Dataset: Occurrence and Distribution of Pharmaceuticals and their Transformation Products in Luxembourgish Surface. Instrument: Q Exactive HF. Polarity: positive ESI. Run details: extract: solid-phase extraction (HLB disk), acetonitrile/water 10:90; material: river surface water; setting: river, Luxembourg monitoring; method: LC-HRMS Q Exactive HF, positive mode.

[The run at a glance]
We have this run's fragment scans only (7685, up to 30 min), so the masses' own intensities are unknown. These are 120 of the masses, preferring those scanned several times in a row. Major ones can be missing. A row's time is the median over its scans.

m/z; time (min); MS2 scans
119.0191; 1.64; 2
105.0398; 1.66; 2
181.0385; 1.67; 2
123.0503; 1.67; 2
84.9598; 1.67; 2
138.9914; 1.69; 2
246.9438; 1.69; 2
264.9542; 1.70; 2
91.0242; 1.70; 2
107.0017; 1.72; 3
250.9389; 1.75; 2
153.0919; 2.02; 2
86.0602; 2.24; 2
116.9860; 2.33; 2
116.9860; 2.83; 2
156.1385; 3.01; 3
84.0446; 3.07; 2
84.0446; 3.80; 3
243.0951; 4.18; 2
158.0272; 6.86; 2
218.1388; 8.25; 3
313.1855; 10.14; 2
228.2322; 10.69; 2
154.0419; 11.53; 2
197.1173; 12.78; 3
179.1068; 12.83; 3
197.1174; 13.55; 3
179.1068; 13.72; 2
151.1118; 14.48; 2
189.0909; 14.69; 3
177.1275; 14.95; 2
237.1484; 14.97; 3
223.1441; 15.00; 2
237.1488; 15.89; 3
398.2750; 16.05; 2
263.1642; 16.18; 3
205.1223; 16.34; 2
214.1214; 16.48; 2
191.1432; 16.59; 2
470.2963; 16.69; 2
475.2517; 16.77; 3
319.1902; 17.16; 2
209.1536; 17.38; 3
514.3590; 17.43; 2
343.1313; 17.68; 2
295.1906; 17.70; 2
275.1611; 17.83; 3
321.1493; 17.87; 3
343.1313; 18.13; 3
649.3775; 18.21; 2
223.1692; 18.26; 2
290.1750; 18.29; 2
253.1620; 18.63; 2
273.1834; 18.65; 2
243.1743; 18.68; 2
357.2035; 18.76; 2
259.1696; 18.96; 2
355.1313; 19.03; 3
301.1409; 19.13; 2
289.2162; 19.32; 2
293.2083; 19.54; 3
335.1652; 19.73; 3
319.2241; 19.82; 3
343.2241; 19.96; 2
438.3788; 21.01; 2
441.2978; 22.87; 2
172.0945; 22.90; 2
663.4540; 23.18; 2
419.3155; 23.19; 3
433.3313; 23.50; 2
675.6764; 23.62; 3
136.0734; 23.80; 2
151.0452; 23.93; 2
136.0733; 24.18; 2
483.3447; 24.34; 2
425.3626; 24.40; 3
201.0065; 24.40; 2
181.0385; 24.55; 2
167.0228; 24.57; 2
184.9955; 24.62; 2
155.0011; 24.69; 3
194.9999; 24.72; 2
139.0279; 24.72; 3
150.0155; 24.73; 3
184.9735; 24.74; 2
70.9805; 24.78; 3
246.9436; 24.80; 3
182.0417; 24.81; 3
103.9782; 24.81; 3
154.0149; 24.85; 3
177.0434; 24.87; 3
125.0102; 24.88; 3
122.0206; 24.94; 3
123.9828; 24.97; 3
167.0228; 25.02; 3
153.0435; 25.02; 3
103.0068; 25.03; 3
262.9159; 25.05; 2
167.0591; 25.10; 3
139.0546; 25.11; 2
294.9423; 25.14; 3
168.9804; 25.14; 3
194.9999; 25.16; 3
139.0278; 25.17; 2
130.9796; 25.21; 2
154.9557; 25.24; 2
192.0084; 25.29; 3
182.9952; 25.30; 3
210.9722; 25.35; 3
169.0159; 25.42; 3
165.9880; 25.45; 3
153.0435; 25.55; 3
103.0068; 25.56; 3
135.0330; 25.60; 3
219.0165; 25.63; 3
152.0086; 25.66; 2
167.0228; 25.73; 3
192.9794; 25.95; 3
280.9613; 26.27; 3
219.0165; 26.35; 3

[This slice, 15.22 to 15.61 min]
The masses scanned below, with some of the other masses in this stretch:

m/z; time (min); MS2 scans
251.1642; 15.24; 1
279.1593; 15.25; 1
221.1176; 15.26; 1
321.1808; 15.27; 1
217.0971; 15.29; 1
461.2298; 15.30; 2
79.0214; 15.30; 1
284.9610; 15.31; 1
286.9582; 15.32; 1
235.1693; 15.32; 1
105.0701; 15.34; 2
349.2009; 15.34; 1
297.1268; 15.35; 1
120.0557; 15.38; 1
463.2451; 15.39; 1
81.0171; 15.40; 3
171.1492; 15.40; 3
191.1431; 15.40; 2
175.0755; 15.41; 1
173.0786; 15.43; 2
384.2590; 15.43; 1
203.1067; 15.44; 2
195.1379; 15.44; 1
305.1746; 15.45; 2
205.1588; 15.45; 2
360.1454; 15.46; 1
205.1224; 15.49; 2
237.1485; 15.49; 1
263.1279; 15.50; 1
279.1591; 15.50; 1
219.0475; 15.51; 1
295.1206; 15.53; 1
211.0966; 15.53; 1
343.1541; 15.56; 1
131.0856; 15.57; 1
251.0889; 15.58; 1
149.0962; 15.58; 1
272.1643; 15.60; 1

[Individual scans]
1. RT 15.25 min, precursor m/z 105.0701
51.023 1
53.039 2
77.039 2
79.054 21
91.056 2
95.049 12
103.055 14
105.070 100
The ion is C8H9+.

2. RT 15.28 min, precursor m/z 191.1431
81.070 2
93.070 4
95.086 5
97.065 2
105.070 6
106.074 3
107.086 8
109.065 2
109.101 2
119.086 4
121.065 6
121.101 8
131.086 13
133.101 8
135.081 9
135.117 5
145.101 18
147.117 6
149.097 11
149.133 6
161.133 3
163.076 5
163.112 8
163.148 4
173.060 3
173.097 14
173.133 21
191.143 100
The ion is C13H19O+. (p = 1.00)

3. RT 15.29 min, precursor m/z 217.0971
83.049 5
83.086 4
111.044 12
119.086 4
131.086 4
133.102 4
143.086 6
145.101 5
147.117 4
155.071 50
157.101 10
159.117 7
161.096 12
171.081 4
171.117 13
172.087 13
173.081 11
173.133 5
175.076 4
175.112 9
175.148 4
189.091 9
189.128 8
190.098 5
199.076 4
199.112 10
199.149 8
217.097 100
Small ions: 172.087 C10H10N3+, 145.101 C11H13+, 143.086 C11H11+, 111.044 C6H7O2+, 83.049 C5H7O+.

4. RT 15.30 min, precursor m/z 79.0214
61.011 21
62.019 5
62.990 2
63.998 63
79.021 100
Precursor loses H2O to 61.011. C2H6OS, seen as [M+H]+; assigned to Dimethyl sulfoxide, C[S+](C)[O-]. (p = 0.90).
Possible structures for C2H6OS [M+H]+ (probability):
- Dimethyl sulfoxide, C[S+](C)[O-]: 90%
- none of these: 10%

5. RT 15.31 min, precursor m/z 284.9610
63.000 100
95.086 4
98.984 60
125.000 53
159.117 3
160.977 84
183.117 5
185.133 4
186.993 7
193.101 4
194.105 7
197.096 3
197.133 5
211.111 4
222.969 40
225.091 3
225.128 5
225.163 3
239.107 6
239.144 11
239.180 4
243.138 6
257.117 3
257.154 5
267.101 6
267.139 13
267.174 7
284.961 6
C6H12Cl3O4P, [M+H]+: Tris(2-chloroethyl) phosphate or an isomer (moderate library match). O=P(OCCCl)(OCCCl)OCCCl. Class: Organic phosphoric acids and derivatives.

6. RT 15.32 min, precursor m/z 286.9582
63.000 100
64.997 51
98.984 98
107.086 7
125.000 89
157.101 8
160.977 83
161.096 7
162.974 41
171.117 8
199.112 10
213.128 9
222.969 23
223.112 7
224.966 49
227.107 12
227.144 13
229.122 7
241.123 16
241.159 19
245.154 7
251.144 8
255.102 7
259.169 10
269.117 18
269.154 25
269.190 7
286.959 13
Ion formula probably C6H13Cl3O4P+. The selected precursor is its M+2 isotope peak. (p = 0.71)

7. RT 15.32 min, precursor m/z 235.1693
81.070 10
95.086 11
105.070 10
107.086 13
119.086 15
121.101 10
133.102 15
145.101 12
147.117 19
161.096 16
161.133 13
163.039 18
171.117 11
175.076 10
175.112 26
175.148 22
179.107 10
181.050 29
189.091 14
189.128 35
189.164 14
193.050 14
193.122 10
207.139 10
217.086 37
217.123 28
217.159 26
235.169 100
Precursor loses H2O to 217.159, CH2O2 to 189.164, C2H6O to 189.128, C2H4O2 to 175.148. Fragment formulas: 217.159 C15H21O+, 189.128 C13H17O+, 175.148 C13H19+, 175.112 C12H15O+, 161.096 C11H13O+, 147.117 C11H15+. The ion is C15H23O2+. (p = 1.00)

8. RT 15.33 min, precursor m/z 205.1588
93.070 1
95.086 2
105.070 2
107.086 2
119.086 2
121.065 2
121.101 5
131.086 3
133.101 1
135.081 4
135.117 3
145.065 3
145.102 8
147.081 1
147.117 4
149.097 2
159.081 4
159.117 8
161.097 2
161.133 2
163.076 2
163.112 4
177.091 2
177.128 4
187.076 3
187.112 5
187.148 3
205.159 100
The ion is C14H21O+. (p = 1.00)

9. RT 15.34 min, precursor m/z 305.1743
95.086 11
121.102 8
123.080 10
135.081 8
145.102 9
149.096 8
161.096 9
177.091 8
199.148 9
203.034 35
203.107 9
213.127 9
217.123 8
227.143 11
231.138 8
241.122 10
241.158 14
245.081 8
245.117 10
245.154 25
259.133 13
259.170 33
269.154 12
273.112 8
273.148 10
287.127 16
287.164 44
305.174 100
Assigned ions: 287.164 C18H23O3+, 259.170 C17H23O2+. The ion is C18H25O4+. (p = 0.99)

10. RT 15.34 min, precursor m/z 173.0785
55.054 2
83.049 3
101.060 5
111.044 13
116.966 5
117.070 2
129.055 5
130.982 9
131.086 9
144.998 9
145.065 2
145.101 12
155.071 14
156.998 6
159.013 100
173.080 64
Ion formula probably C6H14NaO4+. Another ion of the same compound would help confirm this.

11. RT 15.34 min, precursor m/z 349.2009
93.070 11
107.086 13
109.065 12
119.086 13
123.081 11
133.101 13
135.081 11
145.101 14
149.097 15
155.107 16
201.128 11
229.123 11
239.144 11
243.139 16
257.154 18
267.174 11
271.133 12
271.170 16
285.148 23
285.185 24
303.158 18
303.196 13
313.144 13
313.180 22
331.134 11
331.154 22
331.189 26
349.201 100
Precursor loses 2 H2O to 313.180, CH2O2 to 303.196, CH2O2 + H2O to 285.185. Likely formula C20H28O5 ([M+H]+, ion C20H29O5+). (p = 0.84)

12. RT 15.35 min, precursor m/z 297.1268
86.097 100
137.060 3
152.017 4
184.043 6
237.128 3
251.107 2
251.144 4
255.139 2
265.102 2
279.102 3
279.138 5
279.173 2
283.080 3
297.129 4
Ion formula probably C14H21N2O3S+. This spectrum alone may not be enough to confirm it. (p = 0.68).
Possible structures for C14H20N2O3S [M+H]+ (probability):
- H-Phe-Met-OH, CSCCC(NC(=O)C(N)Cc1ccccc1)C(=O)O: 36%
- none of these: 64%

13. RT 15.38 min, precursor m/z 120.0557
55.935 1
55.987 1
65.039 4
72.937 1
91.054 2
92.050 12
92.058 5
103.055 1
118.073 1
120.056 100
The ion is C6H6N3+.

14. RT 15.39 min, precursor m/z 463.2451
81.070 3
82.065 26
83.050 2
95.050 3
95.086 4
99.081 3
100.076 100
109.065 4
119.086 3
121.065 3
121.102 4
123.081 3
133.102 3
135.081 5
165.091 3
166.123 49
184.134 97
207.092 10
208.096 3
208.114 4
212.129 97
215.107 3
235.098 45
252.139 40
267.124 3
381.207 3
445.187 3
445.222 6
Ion formula probably C25H31N6O3+. A better scan would help confirm this. (p = 0.65)

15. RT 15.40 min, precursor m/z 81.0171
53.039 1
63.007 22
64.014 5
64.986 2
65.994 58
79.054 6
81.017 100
Precursor loses H2O to 63.007.

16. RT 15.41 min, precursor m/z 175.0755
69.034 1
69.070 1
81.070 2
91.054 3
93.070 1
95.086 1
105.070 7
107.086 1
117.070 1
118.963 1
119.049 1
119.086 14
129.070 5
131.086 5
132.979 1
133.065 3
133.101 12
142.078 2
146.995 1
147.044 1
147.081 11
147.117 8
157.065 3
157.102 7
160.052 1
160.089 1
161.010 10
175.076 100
Peaks explained: 147.081 C10H11O+, 119.086 C9H11+. The ion is C11H11O2+. (p = 0.99)

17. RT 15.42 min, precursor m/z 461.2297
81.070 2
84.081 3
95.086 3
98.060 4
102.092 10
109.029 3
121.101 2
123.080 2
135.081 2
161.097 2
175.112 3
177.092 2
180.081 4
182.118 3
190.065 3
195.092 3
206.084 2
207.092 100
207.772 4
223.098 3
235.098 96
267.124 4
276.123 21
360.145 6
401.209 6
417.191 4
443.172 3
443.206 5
Fragments: 401.209 C23H25N6O+, 360.145 C20H18N5O2+, 267.124 C15H15N4O+, 235.098 C14H11N4+, 207.092 C14H11N2+, 102.092 C5H12NO+. Likely formula C25H28N6O3 ([M+H]+, ion C25H29N6O3+). (p = 0.78)

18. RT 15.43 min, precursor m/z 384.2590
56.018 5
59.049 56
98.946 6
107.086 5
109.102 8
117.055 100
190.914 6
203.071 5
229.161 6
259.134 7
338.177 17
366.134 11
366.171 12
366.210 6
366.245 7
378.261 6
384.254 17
Likely formula C17H34O8 ([M+NH4]+, ion C17H38NO8+). (p = 0.80).
Possible structures for C17H34O8 [M+NH4]+ (probability):
- CC(CO)OCC(C)OCC(C)OCC(C)OCC(C)OCC(=O)O (in silico): 9%
- CC(O)COC(C)COC(C)COC(C)COC(C)COC(=O)CO (in silico): 6%
- none of these: 85%

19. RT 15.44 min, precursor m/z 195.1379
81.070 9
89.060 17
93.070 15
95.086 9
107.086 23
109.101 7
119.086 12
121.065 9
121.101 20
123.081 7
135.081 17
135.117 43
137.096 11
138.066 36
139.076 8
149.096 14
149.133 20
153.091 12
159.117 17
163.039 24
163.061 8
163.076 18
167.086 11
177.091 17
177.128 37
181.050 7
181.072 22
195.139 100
Assigned ions: 177.128 C12H17O+, 135.117 C10H15+, 107.086 C8H11+. The ion is C12H19O2+. (p = 1.00)

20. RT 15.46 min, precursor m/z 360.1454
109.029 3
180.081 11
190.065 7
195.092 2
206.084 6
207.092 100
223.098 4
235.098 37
Likely formula C20H17N5O2 ([M+H]+, ion C20H18N5O2+). (p = 0.92) Likely class: Benzene and substituted derivatives.

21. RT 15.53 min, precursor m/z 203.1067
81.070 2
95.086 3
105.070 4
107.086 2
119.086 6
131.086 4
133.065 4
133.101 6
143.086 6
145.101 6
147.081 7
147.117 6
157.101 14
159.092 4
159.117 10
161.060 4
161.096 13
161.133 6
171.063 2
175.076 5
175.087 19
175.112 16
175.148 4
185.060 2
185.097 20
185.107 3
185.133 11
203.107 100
The ion is C13H15O2+. (p = 0.98)

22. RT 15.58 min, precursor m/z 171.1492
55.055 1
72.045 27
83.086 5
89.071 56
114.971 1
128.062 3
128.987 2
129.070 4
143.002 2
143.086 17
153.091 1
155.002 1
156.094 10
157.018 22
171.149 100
Likely formula C9H18N2O ([M+H]+, ion C9H19N2O+). (p = 0.95).
Possible structures for C9H18N2O [M+H]+ (probability):
- 3-Cyclohexyl-1,1-dimethylurea, CN(C)C(=O)NC1CCCCC1: 31%
- none of these: 69%

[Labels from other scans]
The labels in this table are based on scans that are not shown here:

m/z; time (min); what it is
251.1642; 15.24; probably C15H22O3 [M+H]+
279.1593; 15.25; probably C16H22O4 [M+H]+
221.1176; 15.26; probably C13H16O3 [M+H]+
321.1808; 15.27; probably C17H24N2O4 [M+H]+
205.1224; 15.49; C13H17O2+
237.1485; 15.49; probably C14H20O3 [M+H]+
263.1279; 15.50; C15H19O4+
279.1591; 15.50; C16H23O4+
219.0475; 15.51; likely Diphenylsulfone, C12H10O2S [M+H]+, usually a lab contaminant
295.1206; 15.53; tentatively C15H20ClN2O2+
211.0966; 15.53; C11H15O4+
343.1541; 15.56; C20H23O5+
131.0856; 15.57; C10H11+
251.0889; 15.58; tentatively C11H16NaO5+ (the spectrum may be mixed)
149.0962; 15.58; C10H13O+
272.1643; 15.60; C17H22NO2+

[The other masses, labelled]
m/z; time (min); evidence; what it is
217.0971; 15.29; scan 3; unassigned
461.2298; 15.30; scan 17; probably C25H28N6O3 [M+H]+
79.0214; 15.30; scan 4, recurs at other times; Dimethyl sulfoxide, C2H6OS [M+H]+, usually a lab contaminant (perhaps background, or a peak's tail)
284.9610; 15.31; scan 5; tentatively Tris(2-chloroethyl) phosphate or an isomer, C6H12Cl3O4P [M+H]+, usually a lab contaminant
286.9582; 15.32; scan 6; perhaps an isotope peak of C6H13Cl3O4P+
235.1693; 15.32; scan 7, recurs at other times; C15H23O2+ (perhaps background, or a peak's tail)
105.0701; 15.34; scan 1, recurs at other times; probably C8H9+ (perhaps background, or a peak's tail)
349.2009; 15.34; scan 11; probably C20H28O5 [M+H]+
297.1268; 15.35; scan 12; tentatively C14H21N2O3S+
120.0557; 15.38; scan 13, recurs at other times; probably C6H6N3+ (perhaps background, or a peak's tail)
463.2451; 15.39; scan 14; tentatively C25H31N6O3+
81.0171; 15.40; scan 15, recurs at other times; unassigned (perhaps background, or a peak's tail)
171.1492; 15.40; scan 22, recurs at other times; probably C9H18N2O [M+H]+ (perhaps background, or a peak's tail)
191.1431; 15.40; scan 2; C13H19O+
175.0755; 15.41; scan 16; C11H11O2+
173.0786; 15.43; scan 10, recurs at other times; tentatively C6H14NaO4+ (perhaps background, or a peak's tail)
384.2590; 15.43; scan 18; probably C17H34O8 [M+NH4]+
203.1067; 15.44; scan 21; C13H15O2+
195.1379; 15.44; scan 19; C12H19O2+
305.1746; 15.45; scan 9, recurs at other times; C18H25O4+ (perhaps background, or a peak's tail)
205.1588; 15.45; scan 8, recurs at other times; C14H21O+ (perhaps background, or a peak's tail)
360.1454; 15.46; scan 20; probably C20H17N5O2 [M+H]+